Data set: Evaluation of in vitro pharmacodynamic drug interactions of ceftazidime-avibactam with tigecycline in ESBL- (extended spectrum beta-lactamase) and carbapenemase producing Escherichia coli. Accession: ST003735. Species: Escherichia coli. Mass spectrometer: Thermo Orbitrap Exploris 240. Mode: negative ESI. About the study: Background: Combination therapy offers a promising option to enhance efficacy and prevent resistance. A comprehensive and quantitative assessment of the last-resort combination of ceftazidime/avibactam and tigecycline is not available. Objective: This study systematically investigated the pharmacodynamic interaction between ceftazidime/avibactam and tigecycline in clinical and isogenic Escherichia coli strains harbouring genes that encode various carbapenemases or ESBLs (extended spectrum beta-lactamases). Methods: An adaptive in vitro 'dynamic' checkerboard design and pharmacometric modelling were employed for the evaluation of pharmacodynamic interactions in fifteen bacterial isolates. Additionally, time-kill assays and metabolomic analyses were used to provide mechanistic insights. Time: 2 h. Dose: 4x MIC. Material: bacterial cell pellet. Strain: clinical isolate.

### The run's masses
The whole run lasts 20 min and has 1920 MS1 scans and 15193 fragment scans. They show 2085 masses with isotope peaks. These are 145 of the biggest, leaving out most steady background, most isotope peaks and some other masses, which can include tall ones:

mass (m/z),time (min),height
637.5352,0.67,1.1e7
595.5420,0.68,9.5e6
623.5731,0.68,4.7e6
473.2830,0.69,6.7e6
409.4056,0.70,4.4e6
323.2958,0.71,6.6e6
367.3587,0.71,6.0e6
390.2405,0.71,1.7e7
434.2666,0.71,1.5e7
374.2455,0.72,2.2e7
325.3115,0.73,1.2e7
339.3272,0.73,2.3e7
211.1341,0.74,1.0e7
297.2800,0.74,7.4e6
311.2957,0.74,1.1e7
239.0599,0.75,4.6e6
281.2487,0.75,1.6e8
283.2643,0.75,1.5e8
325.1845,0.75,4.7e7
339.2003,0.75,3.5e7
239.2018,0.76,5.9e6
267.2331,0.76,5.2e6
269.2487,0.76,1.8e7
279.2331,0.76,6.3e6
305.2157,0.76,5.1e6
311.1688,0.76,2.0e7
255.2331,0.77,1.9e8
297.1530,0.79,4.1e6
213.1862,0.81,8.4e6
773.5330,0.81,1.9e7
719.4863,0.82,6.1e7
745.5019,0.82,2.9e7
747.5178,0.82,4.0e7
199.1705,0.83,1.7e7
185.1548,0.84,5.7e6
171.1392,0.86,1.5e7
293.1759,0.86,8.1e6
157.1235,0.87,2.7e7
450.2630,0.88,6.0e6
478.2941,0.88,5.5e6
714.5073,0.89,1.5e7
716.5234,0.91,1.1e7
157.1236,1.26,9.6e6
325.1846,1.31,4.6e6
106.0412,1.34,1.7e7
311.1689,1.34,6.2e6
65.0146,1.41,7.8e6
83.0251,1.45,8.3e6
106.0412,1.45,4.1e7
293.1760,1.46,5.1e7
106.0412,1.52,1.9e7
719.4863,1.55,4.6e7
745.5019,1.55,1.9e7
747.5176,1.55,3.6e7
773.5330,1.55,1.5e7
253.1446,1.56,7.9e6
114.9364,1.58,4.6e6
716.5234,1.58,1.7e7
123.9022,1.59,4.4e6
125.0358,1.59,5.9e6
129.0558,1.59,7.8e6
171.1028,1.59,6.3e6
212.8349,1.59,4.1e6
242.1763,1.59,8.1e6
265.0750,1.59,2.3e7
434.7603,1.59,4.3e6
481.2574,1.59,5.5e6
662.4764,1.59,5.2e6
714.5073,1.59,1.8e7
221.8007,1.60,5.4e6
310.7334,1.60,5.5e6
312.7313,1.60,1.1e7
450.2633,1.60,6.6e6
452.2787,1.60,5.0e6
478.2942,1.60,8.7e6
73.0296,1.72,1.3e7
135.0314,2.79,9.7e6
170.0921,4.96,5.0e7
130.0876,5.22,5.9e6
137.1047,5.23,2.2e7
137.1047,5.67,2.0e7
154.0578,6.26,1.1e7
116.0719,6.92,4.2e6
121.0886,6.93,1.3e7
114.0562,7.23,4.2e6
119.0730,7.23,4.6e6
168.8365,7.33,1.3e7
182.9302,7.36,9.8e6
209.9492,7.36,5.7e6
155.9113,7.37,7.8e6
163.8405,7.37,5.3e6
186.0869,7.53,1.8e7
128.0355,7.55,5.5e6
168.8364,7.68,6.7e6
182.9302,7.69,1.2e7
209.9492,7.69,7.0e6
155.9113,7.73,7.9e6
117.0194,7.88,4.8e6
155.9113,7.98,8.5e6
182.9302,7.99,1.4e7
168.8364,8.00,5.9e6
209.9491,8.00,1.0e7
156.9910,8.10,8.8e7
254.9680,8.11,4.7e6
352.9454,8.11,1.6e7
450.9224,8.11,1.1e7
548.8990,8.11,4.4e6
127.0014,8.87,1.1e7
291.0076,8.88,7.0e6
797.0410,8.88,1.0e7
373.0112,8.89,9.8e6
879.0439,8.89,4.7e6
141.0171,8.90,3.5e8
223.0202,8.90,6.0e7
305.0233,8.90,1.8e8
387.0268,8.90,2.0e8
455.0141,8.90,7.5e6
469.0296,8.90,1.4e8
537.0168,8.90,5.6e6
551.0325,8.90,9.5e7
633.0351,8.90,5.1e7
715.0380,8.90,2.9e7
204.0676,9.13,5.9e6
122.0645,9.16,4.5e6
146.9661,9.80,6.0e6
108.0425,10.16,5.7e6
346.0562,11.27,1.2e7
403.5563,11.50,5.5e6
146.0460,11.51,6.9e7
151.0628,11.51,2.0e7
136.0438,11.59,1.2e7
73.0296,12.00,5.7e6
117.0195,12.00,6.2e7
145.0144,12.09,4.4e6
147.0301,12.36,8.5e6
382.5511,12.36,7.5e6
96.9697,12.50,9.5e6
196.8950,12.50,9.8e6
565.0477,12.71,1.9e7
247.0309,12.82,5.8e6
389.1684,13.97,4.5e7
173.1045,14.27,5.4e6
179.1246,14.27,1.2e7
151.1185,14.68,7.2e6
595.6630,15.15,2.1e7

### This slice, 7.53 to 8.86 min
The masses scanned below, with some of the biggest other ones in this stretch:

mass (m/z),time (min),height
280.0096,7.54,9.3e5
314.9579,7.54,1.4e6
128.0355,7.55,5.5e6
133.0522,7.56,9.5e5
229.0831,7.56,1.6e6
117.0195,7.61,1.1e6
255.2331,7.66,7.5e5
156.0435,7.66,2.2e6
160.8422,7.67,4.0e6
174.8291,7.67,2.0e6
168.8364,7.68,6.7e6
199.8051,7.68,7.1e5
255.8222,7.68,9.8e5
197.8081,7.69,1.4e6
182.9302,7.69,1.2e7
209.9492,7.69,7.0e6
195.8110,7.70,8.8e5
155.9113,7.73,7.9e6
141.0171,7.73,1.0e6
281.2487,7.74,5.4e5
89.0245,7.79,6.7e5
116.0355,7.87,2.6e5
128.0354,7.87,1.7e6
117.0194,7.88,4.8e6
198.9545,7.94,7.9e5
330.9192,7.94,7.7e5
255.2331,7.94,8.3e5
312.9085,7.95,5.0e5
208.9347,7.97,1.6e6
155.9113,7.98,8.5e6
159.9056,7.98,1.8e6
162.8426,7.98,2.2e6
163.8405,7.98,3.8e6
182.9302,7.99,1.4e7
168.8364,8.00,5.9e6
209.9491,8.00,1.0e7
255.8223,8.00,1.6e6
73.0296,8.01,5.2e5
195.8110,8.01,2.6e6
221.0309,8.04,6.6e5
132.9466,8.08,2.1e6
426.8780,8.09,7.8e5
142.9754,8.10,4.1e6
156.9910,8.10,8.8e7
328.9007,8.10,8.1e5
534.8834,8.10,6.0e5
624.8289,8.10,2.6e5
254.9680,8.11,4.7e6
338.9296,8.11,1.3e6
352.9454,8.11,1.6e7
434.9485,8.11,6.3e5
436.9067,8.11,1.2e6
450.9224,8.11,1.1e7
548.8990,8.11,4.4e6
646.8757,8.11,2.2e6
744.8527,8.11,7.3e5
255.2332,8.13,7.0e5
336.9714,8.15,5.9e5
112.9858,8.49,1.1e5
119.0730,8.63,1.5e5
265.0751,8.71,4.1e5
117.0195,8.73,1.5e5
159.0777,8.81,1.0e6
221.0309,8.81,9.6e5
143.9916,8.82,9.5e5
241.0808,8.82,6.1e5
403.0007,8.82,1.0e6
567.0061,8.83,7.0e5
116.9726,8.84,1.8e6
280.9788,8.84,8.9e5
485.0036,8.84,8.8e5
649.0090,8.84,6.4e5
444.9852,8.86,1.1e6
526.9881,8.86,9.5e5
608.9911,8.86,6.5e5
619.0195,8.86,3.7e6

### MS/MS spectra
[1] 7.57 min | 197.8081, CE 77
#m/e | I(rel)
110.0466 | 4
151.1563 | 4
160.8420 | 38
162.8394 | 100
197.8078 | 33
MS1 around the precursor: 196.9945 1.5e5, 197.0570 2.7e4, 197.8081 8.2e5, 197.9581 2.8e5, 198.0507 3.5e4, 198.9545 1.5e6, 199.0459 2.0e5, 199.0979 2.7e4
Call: Likely inorganic or metal-containing ion.

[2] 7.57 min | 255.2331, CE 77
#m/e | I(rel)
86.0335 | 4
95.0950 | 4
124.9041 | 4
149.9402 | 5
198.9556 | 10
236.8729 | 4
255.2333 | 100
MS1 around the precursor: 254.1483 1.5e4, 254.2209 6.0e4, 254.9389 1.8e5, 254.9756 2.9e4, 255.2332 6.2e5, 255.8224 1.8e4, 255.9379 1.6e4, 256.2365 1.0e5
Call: Ion formula probably C16H31O2-.

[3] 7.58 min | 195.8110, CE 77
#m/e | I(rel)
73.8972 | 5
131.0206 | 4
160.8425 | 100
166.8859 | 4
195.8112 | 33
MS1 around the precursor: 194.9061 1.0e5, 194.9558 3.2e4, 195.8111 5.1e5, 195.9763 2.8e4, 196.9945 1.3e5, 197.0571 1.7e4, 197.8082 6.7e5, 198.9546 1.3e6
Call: Likely inorganic or metal-containing ion.

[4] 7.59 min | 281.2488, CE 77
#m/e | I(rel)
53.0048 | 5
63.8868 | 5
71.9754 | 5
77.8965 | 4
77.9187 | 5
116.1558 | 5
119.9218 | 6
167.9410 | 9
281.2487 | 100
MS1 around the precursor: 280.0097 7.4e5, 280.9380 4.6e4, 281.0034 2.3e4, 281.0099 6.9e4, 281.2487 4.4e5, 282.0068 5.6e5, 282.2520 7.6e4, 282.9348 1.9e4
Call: Ion formula probably C18H33O2-.

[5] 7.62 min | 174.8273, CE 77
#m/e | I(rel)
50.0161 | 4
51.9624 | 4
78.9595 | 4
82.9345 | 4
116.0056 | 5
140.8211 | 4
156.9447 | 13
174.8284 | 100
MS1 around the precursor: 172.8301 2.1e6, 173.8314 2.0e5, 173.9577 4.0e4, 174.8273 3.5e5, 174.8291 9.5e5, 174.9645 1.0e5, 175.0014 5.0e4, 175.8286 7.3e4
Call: Likely inorganic or metal-containing ion.

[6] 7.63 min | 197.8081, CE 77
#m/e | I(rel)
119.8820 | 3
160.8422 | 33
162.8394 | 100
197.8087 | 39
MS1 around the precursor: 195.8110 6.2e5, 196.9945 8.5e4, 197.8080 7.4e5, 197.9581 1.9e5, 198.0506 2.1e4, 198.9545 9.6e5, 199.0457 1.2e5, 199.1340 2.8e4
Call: Likely inorganic or metal-containing ion.

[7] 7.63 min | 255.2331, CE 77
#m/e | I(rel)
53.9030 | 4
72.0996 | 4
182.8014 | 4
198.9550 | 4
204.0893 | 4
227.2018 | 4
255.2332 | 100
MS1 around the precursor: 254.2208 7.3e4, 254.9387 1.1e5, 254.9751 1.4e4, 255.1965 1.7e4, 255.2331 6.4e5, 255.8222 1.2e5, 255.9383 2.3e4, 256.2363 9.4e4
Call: C16H31O2-; most likely C16H32O2 as [M-H]-. No structure assigned.

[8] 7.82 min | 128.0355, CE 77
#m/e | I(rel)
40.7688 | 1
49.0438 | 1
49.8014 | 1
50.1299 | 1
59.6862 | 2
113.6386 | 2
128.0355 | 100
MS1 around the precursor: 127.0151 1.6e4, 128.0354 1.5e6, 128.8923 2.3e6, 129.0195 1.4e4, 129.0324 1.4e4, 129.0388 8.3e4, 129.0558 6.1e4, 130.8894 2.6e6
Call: Composition C5H6NO3-; not identified further. A better scan would help confirm this.

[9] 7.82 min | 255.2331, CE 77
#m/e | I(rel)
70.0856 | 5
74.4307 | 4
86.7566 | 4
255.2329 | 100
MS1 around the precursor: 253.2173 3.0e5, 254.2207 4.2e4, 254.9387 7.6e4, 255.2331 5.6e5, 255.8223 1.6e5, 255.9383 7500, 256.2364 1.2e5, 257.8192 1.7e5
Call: Ion formula probably C16H31O2-. A better scan would help confirm this.

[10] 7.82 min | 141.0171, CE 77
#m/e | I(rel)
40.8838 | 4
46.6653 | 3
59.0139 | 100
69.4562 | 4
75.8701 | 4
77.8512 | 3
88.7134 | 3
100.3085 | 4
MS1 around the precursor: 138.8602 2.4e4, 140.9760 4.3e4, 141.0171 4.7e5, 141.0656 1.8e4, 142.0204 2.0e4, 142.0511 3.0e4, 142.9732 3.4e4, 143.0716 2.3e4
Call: Ion formula probably C4H6NaO4-. This ion alone may not settle the call.
Peaks:
- 59.0139 = C2H3O2- (loss of C2H3NaO2)

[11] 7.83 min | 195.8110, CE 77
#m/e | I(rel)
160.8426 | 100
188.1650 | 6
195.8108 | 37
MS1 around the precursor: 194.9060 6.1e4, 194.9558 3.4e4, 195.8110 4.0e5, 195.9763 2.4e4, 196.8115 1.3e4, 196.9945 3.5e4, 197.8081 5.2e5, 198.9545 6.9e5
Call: Likely inorganic or metal-containing ion. A better scan would help confirm this.

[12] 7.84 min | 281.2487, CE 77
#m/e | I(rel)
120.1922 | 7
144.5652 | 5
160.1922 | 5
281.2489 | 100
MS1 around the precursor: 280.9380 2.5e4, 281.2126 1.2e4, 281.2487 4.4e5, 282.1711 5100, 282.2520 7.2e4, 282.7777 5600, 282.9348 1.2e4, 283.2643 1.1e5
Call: Ion formula probably C18H33O2-. A better scan would help confirm this.

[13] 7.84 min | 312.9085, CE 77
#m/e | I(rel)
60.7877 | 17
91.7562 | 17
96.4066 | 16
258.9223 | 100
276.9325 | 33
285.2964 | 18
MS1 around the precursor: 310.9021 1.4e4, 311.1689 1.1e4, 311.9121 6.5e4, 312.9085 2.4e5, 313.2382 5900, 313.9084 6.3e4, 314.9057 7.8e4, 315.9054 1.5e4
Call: Likely inorganic or metal-containing ion. A better scan would help confirm this.

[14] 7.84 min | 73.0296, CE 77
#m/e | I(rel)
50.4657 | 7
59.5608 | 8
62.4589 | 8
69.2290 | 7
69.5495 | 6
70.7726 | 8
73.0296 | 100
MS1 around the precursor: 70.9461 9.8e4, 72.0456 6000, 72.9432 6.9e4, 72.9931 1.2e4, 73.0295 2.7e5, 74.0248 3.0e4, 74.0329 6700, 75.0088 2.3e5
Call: Composition C3H5O2-; not identified further. A better scan would help confirm this.

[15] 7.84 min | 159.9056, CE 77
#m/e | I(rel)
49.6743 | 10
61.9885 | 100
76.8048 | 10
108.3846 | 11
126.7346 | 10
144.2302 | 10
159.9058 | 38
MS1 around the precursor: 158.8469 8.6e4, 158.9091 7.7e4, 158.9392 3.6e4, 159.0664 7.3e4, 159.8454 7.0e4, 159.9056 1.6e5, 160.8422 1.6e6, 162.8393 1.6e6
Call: Likely inorganic or metal-containing ion. A better scan would help confirm this.

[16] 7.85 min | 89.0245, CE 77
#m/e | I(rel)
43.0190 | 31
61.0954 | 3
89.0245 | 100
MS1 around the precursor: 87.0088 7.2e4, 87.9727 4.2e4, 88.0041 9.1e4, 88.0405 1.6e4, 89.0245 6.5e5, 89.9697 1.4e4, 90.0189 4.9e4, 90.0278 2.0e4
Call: Composition C3H5O3-; not identified further. A better scan would help confirm this.
Peaks:
- 43.0190 = C2H3O- (loss of CH2O2)
- 89.0245 = C3H5O3- (precursor)

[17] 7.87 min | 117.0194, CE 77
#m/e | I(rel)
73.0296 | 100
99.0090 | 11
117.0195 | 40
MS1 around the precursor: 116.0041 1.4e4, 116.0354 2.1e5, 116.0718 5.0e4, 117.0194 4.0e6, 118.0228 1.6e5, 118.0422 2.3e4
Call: [M-H]- of C4H6O4; best candidate, uncertain: Succinic acid, O=C(O)CCC(=O)O.
Ranked candidates for C4H6O4 [M-H]-:
- Succinic acid, O=C(O)CCC(=O)O 0.50
- other 0.50
Peaks:
- 73.0296 = C3H5O2- (loss of CO2)
- 99.0090 = C4H3O3- (loss of H2O)
- 117.0195 = C4H5O4- (precursor)

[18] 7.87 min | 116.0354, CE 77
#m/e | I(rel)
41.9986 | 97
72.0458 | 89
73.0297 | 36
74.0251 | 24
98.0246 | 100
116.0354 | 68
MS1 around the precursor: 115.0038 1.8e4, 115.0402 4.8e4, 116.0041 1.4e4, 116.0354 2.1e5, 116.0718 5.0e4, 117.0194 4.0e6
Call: Composition C4H6NO3-; not identified further.
Peaks:
- 41.9986 = CNO- (loss of C3H6O2)
- 72.0458 = C3H6NO- (loss of CO2)
- 73.0297 = C3H5O2- (loss of HNCO)
- 74.0251 = C2H4NO2- (loss of C2H2O)
- 98.0246 = C4H4NO2- (loss of H2O)
- 116.0354 = C4H6NO3- (precursor)

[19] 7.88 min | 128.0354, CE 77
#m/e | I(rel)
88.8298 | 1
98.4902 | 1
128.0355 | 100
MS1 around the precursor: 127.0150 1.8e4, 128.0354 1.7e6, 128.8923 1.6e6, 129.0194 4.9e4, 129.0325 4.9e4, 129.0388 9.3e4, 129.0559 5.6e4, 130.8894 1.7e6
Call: Composition C5H6NO3-; not identified further. A better scan would help confirm this.

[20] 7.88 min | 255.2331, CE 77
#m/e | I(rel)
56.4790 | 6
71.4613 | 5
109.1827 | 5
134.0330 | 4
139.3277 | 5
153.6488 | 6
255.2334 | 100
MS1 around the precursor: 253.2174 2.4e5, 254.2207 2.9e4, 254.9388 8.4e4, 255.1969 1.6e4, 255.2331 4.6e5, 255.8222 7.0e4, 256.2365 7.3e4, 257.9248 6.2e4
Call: Composition C16H31O2-; not identified further. A better scan would help confirm this.

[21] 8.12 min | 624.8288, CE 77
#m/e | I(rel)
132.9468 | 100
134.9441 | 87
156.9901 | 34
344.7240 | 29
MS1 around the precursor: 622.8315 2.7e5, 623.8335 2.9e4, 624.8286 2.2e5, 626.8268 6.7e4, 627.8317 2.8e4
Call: Likely inorganic or metal-containing ion.

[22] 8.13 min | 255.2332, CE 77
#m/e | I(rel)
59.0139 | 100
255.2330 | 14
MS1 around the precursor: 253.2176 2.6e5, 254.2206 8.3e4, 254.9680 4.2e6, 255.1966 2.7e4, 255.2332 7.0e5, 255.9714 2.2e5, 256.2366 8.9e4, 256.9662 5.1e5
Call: C16H31O2-; most likely C16H32O2 as [M-H]-. No structure assigned. Likely class: Fatty Acyls.
Peaks:
- 59.0139 = C2H3O2- (loss of C14H28)
- 255.2330 = C16H31O2- (precursor)

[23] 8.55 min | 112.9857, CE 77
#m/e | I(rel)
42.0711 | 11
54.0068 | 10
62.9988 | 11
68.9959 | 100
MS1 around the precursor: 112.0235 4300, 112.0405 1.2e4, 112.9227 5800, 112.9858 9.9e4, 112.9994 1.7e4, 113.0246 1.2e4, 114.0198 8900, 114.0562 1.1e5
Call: C2F3O2-; most likely C2HF3O2 as [M-H]-. No structure assigned. Likely class: Carboxylic acids and derivatives.
Ranked candidates for C2HF3O2 [M-H]-:
- Trifluoroacetic acid, O=C(O)C(F)(F)F 0.49
- 2,2-difluoro-2-hydroxyacetyl fluoride, O=C(F)C(O)(F)F 0.11
- 3,3,4-trifluorodioxetane, FC1OOC1(F)F 0.05
- other 0.35
Peaks:
- 68.9959 = CF3- (loss of CO2)

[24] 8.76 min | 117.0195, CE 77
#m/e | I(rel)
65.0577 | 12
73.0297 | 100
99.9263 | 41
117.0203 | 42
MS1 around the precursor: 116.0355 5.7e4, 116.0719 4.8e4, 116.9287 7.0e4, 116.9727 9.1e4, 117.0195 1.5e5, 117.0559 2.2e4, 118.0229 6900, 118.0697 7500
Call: Composition C4H5O4-; not identified further.
Peaks:
- 73.0297 = C3H5O2- (loss of CO2)
- 117.0203 = C4H5O4- (precursor)

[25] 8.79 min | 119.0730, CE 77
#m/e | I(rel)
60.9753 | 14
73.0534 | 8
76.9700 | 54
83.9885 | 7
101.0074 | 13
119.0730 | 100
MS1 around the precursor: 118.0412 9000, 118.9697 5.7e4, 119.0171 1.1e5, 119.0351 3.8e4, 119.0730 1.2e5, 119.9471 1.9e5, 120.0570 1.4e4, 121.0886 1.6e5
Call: Likely inorganic or metal-containing ion. A better scan would help confirm this. The spectrum may be mixed.

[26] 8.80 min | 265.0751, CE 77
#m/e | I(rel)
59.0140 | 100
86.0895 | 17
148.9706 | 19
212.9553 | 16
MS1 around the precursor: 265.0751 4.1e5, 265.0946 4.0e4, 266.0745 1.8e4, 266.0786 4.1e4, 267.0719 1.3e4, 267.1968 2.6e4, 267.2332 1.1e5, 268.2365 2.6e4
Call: C10H17O6S-; most likely C10H18O6S as [M-H]-. No structure assigned. A better scan would help confirm this.
Peaks:
- 59.0140 = C2H3O2-

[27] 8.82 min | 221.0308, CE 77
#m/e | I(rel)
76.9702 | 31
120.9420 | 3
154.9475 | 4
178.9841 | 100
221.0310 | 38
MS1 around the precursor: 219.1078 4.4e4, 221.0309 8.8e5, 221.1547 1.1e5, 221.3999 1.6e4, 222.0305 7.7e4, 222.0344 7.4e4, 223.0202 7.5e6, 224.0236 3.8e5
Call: Likely inorganic or metal-containing ion.

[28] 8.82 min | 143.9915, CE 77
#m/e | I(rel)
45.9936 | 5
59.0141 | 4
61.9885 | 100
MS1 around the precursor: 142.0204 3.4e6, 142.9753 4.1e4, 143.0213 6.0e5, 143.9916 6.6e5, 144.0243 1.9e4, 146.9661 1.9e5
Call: Reads as salt cluster ion (C2H3NO5Na-).

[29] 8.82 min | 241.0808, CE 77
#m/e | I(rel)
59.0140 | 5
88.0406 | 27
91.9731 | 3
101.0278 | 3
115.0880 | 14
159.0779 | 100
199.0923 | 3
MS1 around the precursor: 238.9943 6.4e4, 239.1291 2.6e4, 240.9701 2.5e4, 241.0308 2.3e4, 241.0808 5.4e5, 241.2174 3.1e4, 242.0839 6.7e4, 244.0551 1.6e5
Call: No confident match or formula.

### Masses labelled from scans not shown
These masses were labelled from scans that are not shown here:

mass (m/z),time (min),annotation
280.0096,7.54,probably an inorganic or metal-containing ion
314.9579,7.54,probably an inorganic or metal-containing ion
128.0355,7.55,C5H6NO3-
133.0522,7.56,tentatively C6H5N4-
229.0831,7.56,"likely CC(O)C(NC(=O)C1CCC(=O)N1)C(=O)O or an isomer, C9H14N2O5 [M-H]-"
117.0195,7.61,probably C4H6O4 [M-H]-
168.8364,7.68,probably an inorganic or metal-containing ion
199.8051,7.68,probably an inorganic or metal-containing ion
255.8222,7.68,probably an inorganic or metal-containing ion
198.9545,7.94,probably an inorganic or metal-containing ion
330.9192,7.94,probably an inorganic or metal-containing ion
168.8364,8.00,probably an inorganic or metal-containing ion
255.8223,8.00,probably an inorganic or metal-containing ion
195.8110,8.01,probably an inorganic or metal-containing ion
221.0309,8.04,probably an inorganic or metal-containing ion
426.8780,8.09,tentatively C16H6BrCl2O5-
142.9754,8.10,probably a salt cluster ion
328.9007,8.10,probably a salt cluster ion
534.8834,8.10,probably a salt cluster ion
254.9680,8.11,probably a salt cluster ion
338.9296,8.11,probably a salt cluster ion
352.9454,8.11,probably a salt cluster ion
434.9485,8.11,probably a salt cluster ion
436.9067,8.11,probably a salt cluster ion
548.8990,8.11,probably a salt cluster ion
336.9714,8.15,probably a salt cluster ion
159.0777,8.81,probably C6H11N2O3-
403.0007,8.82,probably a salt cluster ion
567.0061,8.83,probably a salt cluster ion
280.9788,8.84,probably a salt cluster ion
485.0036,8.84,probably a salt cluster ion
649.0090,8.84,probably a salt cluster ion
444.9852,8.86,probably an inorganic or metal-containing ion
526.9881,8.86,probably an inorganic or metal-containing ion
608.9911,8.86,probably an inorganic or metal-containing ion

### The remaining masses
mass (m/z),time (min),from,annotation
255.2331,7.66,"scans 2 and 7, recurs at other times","probably C16H32O2 [M-H]- (perhaps background, or a peak's tail)"
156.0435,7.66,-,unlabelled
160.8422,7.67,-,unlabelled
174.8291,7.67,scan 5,probably an inorganic or metal-containing ion
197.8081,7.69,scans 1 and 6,probably an inorganic or metal-containing ion
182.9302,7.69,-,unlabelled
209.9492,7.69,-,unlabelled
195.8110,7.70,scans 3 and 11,probably an inorganic or metal-containing ion
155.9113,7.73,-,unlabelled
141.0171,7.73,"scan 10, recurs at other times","tentatively C4H6NaO4- (perhaps background, or a peak's tail)"
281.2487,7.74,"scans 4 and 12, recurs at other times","tentatively C18H33O2- (perhaps background, or a peak's tail)"
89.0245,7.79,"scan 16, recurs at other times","probably C3H5O3- (perhaps background, or a peak's tail)"
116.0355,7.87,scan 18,C4H6NO3-
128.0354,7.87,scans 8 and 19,probably C5H6NO3-
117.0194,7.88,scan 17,"tentatively Succinic acid, C4H6O4 [M-H]-"
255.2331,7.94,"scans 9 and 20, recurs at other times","tentatively C16H31O2- (perhaps background, or a peak's tail)"
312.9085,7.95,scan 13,probably an inorganic or metal-containing ion
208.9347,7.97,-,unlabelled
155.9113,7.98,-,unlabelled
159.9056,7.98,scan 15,probably an inorganic or metal-containing ion
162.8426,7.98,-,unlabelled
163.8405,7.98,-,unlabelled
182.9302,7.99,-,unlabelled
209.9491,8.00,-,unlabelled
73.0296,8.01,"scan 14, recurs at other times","probably C3H5O2- (perhaps background, or a peak's tail)"
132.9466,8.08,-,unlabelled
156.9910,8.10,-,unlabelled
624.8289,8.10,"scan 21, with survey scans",probably an isotope peak of 622.8313
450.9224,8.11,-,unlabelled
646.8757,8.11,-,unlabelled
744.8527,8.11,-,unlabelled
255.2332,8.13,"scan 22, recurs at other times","probably C16H32O2 [M-H]- (perhaps background, or a peak's tail)"
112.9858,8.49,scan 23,probably C2HF3O2 [M-H]-
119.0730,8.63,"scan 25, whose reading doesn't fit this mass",unlabelled
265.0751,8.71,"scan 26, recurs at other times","probably C10H18O6S [M-H]- (perhaps background, or a peak's tail)"
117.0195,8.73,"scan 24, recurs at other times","C4H5O4- (perhaps background, or a peak's tail)"
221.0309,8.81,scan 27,probably an inorganic or metal-containing ion
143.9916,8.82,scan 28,probably a salt cluster ion
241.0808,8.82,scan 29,unlabelled
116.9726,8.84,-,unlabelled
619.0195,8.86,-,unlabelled